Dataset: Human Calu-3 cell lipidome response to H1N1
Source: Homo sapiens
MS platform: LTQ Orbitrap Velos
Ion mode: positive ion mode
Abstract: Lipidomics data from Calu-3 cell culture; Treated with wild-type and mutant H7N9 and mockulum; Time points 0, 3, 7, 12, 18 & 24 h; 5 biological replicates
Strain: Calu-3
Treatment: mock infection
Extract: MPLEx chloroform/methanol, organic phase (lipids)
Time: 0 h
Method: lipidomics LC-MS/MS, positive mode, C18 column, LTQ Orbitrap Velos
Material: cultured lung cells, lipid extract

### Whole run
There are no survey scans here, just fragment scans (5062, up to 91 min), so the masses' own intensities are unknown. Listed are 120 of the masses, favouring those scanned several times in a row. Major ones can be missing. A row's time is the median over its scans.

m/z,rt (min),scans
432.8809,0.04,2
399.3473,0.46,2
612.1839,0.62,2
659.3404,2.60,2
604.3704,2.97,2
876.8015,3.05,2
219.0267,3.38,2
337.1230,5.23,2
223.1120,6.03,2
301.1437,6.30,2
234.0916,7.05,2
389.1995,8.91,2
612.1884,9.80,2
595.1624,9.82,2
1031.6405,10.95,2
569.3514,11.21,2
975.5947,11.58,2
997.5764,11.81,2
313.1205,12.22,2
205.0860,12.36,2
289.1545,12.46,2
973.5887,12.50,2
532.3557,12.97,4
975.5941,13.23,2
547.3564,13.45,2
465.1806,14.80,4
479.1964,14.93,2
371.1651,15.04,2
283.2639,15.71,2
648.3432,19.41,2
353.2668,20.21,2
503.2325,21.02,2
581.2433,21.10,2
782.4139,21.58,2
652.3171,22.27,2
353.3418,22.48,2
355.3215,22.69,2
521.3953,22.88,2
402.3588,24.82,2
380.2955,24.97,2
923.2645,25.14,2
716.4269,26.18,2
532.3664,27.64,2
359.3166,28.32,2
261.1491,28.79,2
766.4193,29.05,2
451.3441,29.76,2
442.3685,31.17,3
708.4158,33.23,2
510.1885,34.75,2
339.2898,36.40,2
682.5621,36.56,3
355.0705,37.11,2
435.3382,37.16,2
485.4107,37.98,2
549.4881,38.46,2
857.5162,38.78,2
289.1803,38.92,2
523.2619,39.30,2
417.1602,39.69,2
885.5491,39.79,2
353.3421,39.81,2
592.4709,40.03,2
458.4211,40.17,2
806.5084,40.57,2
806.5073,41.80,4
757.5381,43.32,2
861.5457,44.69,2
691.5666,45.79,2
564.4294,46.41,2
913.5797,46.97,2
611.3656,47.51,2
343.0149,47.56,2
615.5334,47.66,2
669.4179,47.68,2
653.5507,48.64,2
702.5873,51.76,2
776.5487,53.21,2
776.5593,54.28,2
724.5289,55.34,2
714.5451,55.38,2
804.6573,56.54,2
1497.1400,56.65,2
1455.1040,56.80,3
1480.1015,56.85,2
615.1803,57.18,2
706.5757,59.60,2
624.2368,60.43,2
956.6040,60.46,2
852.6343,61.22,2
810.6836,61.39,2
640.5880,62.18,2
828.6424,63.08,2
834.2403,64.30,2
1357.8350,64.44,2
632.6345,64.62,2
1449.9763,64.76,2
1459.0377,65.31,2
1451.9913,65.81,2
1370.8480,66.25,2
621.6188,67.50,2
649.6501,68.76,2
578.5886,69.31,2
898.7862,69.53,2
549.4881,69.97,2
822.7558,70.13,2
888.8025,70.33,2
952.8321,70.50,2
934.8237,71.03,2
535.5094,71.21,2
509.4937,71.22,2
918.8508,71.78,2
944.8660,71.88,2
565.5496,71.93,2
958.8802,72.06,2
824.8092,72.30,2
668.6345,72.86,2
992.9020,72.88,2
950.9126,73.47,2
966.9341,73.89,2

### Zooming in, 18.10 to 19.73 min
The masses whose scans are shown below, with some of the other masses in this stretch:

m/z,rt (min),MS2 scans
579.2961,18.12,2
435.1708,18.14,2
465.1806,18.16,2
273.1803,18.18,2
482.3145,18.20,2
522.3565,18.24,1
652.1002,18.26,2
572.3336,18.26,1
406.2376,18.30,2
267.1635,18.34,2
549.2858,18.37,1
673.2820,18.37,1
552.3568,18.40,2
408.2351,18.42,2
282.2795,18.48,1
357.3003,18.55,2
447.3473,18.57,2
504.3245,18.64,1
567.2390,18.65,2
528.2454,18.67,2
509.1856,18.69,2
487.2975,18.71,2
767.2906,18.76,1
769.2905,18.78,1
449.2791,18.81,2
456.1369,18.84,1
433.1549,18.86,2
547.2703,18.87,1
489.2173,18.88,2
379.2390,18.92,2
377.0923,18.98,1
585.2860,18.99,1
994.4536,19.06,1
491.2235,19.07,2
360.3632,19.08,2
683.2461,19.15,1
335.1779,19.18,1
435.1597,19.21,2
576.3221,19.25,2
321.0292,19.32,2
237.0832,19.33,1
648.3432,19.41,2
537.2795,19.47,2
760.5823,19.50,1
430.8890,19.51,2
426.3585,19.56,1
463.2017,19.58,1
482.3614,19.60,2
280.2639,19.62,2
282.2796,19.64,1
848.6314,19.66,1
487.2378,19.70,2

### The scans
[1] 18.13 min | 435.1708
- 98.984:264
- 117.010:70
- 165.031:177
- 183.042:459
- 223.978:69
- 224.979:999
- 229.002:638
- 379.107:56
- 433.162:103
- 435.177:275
Best ion formula, uncertain: C19H33O7P2+. A better scan would help confirm this.

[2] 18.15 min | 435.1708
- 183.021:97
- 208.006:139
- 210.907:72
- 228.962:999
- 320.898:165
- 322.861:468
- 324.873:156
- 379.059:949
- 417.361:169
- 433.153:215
Best ion formula, uncertain: C19H33O7P2+. A better scan would help confirm this.

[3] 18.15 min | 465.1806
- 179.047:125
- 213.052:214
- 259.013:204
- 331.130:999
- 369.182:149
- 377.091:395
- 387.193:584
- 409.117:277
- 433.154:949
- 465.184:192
Tentative formulas, best first: C20H35O8P2+, score 0.61. The first would be C20H34O8P2 as [M+H]+. If C20H35O8P2+: fragment formulas: 433.154 C19H31O7P2+, 409.117 C16H27O8P2+, 377.091 C15H23O7P2+, 369.182 C19H30O5P+, 259.013 C6H13O7P2+, 179.047 C6H12O4P+. Precursor loses CH4O to 433.154, C4H8 to 409.117.

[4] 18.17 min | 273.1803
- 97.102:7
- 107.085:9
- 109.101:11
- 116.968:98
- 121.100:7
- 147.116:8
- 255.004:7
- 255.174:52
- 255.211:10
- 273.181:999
Fragments with one fitting formula: 109.101 C8H13+, 107.085 C8H11+, 97.102 C7H13+.

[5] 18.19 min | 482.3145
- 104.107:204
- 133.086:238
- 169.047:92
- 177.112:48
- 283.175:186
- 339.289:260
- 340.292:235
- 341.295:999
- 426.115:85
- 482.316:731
Precursor loses C2H8NO4P to 341.295. Fragments with one fitting formula: 133.086 C6H13O3+, 104.107 C5H14NO+.

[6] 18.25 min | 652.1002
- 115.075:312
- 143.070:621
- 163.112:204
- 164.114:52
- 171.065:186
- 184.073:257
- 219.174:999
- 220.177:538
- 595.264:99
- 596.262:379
Fragments with one fitting formula: 143.070 C7H11O3+, 115.075 C6H11O2+.

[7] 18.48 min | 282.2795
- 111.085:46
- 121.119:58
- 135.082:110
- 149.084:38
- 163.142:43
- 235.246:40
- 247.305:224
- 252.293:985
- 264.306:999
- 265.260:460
Best ion formula, uncertain: C18H36NO+.

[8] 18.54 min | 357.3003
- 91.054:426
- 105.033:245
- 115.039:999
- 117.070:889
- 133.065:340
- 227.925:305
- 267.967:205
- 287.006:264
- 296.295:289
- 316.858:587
Best ion formula, uncertain: C21H41O4+. A better scan would help confirm this.
Assigned peaks:
  91.054 C7H7+
  105.033 C7H5O+
  115.039 C5H7O3+
  117.070 C9H9+
  133.065 C9H9O+

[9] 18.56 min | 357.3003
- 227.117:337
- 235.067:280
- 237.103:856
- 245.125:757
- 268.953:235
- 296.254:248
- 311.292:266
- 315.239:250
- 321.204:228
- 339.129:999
Best ion formula, uncertain: C21H41O4+. A better scan would help confirm this.

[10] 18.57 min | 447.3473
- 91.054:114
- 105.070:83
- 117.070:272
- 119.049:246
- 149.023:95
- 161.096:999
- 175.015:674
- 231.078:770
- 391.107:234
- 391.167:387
Fragments with one fitting formula: 117.070 C9H9+, 105.070 C8H9+, 91.054 C7H7+.

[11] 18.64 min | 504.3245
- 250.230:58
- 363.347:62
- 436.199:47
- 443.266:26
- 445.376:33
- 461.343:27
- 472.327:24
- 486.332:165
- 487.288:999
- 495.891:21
Best ion formula, uncertain: C29H47NO4P+. Another ion of the same compound would help confirm this.

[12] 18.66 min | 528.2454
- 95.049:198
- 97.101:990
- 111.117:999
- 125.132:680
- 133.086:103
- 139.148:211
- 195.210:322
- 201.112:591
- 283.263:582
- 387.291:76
Tentative formulas, best first: C25H38NO11+, score 0.76. The first would be C25H34O11 as [M+NH4]+. If C25H38NO11+: peaks explained: 201.112 C10H17O4+, 195.210 C14H27+, 139.148 C10H19+, 133.086 C6H13O3+, 125.132 C9H17+, 111.117 C8H15+, 97.101 C7H13+, 95.049 C6H7O+.

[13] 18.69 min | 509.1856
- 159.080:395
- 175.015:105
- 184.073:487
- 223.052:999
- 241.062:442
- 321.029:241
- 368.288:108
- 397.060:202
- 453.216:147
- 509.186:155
No confident match or formula.

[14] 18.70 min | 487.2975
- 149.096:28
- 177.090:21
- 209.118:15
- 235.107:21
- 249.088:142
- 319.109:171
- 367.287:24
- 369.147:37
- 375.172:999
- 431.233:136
C29H44O4P+; most likely C29H43O4P as [M+H]+. No structure assigned. Likely class: Organic phosphoric acids and derivatives.
Candidates for C29H43O4P [M+H]+, with the chance of each:
  CC(C)(C)c1cc2c(c(C(C)(C)C)c1)OP(=O)(O)Oc1c(cc(C(C)(C)C)cc1C(C)(C)C)C2, p=0.32
  CC(C)(C)c1ccc2c(C(C)(C)C)c1Cc1c(C(C)(C)C)ccc(c1C(C)(C)C)OP(=O)(O)O2, p=0.04
  COP1(=O)Oc2c(cc(C(C)(C)C)cc2C(C)(C)C)-c2cc(C(C)(C)C)cc(C(C)(C)C)c2O1, p=0.04
  CC(C)(C)c1cc2c(c(C(C)(C)C)c1)Cc1c(cc(C(C)(C)C)cc1C(C)(C)C)OP(=O)(O)O2, p=0.04
  other, p=0.56
Assigned peaks:
  319.109 C17H20O4P+
  375.172 C21H28O4P+
  431.233 C25H36O4P+ (C4H8 lost)

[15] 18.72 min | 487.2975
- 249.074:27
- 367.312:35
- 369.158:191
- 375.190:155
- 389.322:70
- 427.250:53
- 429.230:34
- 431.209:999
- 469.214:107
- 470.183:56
The ion is C29H44O4P+. A better scan would help confirm this. Much of the strong signal is not assigned to this ion.

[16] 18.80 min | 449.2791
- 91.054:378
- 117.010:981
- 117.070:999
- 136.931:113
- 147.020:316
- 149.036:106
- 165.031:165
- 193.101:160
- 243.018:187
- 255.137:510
Fragments with one fitting formula: 117.070 C9H9+, 91.054 C7H7+.

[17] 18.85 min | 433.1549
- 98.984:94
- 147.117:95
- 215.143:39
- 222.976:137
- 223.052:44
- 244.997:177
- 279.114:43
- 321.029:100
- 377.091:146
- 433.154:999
Precursor loses C4H8 to 377.091. Fragments with one fitting formula: 147.117 C11H15+.

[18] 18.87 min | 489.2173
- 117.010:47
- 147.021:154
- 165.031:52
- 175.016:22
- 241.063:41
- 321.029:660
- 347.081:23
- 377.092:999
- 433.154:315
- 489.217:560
Tentative formulas, best first: C28H35NaO4P+, score 0.10. Precursor loses C4H8 to 433.154.

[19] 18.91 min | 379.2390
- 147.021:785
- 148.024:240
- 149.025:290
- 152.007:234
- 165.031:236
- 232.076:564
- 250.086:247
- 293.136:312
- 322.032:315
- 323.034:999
The ion is C24H31N2O2+. A better scan would help confirm this. Much of the strong signal is not assigned to this ion.

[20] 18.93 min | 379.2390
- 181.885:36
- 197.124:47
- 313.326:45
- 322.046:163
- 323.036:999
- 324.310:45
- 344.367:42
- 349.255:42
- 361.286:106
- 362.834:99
The ion is C24H31N2O2+. A better scan would help confirm this. Much of the strong signal is not assigned to this ion.

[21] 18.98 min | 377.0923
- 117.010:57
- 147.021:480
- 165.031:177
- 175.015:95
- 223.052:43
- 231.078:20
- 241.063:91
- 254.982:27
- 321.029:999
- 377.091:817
Likely metal adduct ion.

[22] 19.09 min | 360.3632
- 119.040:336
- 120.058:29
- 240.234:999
Best ion formula, uncertain: C25H46N+.

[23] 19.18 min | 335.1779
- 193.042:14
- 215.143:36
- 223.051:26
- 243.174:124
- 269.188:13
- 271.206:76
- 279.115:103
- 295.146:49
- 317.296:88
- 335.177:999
Precursor loses C4H8 to 279.115.

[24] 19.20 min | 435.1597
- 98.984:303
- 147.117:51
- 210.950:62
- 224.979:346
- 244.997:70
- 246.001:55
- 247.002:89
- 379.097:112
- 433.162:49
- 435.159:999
Precursor loses C4H8 to 379.097. Fragments with one fitting formula: 147.117 C11H15+.

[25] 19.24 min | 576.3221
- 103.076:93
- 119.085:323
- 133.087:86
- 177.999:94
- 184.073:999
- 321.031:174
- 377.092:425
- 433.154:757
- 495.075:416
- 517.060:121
Fragments with one fitting formula: 119.085 C9H11+, 103.076 C5H11O2+.

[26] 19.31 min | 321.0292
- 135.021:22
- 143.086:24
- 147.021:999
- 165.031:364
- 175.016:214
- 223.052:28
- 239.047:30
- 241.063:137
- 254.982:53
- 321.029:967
Likely metal adduct ion.

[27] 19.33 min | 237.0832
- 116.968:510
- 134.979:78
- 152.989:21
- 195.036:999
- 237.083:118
Likely inorganic or metal-containing ion.

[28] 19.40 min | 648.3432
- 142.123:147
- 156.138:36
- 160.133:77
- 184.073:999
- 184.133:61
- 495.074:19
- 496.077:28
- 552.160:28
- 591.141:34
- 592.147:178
Fragments with one fitting formula: 160.133 C8H18NO2+, 142.123 C8H16NO+.

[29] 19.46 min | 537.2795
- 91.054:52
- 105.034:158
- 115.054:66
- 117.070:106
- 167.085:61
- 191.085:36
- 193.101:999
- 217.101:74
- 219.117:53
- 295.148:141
Fragments with one fitting formula: 117.070 C9H9+, 115.054 C9H7+, 91.054 C7H7+.

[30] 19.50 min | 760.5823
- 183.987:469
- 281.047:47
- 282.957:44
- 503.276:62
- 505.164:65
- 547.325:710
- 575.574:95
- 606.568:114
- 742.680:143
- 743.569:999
Best ion formula, uncertain: C42H83NO8P+. A better scan would help confirm this.

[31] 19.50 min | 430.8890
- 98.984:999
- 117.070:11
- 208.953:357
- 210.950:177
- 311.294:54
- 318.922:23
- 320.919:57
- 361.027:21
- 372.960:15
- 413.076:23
Likely inorganic or metal-containing ion.

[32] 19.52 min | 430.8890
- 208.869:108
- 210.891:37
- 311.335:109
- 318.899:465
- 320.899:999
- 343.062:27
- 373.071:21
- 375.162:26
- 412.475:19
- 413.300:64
Likely inorganic or metal-containing ion. A better scan would help confirm this.

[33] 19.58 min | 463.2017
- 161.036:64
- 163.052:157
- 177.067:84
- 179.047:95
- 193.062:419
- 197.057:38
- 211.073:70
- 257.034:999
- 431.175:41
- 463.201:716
Tentative formulas, best first: C21H37O7P2+, score 0.37.

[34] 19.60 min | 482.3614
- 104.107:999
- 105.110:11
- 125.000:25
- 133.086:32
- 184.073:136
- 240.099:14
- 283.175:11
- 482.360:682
Likely the lipid LPC O-16:0 (C24H52NO6P, [M+H]+).
Assigned peaks:
  104.107 C5H14NO+
  184.073 C5H15NO4P+
  482.360 C24H53NO6P+ (precursor)

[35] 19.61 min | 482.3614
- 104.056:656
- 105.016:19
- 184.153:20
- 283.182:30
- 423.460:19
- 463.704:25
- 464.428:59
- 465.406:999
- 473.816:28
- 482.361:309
The ion is C24H53NO6P+. A better scan would help confirm this.

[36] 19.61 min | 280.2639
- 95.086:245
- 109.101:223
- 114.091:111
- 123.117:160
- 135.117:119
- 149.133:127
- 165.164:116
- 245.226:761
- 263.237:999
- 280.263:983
Likely the lipid FA 18:2 amide (C18H33NO, [M+H]+).
Assigned peaks:
  95.086 C7H11+
  109.101 C8H13+
  114.091 C6H12NO+
  123.117 C9H15+
  135.117 C10H15+
  149.133 C11H17+
  165.164 C12H21+
  245.226 C18H29+ (H2O + NH3 lost)
  263.237 C18H31O+ (NH3 lost)
  280.263 C18H34NO+ (precursor)

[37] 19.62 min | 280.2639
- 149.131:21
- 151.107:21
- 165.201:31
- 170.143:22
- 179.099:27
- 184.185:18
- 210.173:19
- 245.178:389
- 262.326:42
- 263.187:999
The ion is C18H34NO+. A better scan would help confirm this. Much of the strong signal is not assigned to this ion.

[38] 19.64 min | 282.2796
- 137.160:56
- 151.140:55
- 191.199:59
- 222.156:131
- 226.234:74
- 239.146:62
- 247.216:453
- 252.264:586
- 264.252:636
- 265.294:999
Best ion formula, uncertain: C18H36NO+.

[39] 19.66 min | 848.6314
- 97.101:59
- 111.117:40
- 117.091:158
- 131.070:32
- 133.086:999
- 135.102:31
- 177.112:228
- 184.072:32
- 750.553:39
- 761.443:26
C42H90NO15+; most likely C42H86O15 as [M+NH4]+. No structure assigned. Likely class: Organooxygen compounds.
Candidates for C42H86O15 [M+NH4]+, with the chance of each:
  CCCCCCCCCCCCCCOCCOCCOCCOCCOCCOCCOCCOCCOCCOCCOCCOCCOCCOCCO, p=0.48
  other, p=0.52
Assigned peaks:
  97.101 C7H13+
  111.117 C8H15+
  117.091 C6H13O2+
  133.086 C6H13O3+
  177.112 C8H17O4+

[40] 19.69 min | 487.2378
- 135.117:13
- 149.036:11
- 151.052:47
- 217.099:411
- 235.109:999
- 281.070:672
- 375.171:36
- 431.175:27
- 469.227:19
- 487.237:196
Tentative formulas, best first: C24H41O6P2+, score 0.85. The first would be C24H40O6P2 as [M+H]+. If C24H41O6P2+: assigned product ions: 281.070 C10H19O5P2+, 217.099 C10H18O3P+, 151.052 C5H12O3P+.

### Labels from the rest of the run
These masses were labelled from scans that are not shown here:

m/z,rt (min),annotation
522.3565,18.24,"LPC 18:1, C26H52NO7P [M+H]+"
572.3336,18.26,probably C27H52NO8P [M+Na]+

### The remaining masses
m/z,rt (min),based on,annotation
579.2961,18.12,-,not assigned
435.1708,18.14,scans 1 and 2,tentatively C19H33O7P2+
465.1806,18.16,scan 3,not assigned
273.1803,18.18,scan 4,not assigned
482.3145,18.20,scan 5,not assigned
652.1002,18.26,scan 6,not assigned
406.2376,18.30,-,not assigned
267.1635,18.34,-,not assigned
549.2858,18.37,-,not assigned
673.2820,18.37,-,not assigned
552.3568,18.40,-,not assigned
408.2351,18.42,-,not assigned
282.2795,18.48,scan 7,tentatively C18H36NO+
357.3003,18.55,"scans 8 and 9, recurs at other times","tentatively C21H41O4+ (perhaps background, or a peak's tail)"
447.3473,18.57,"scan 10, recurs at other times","not assigned (perhaps background, or a peak's tail)"
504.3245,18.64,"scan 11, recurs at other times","tentatively C29H47NO4P+ (perhaps background, or a peak's tail)"
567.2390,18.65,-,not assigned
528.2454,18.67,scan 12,not assigned
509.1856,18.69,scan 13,not assigned
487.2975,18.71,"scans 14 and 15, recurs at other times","probably C29H43O4P [M+H]+ (perhaps background, or a peak's tail)"
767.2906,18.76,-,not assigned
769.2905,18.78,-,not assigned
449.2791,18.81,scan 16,not assigned
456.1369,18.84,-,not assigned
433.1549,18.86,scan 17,not assigned
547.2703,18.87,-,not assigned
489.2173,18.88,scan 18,not assigned
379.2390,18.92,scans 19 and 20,probably C24H31N2O2+ (the spectrum may be mixed)
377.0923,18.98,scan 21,probably a metal adduct ion
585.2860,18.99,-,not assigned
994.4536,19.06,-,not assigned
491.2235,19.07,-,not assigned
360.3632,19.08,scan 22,tentatively C25H46N+
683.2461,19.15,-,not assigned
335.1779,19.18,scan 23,not assigned
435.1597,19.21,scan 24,not assigned
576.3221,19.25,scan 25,not assigned
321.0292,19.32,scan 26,probably a metal adduct ion
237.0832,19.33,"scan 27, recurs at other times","probably an inorganic or metal-containing ion (perhaps background, or a peak's tail)"
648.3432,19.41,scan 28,not assigned
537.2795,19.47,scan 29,not assigned
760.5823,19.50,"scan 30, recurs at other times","tentatively C42H83NO8P+ (perhaps background, or a peak's tail)"
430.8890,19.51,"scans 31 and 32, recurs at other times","probably an inorganic or metal-containing ion (perhaps background, or a peak's tail)"
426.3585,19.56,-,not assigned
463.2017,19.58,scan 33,not assigned
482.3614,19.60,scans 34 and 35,"likely LPC O-16:0, C24H52NO6P [M+H]+"
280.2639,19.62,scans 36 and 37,"likely FA 18:2 amide, C18H33NO [M+H]+"
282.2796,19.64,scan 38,tentatively C18H36NO+
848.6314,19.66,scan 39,probably C42H86O15 [M+NH4]+
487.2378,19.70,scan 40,not assigned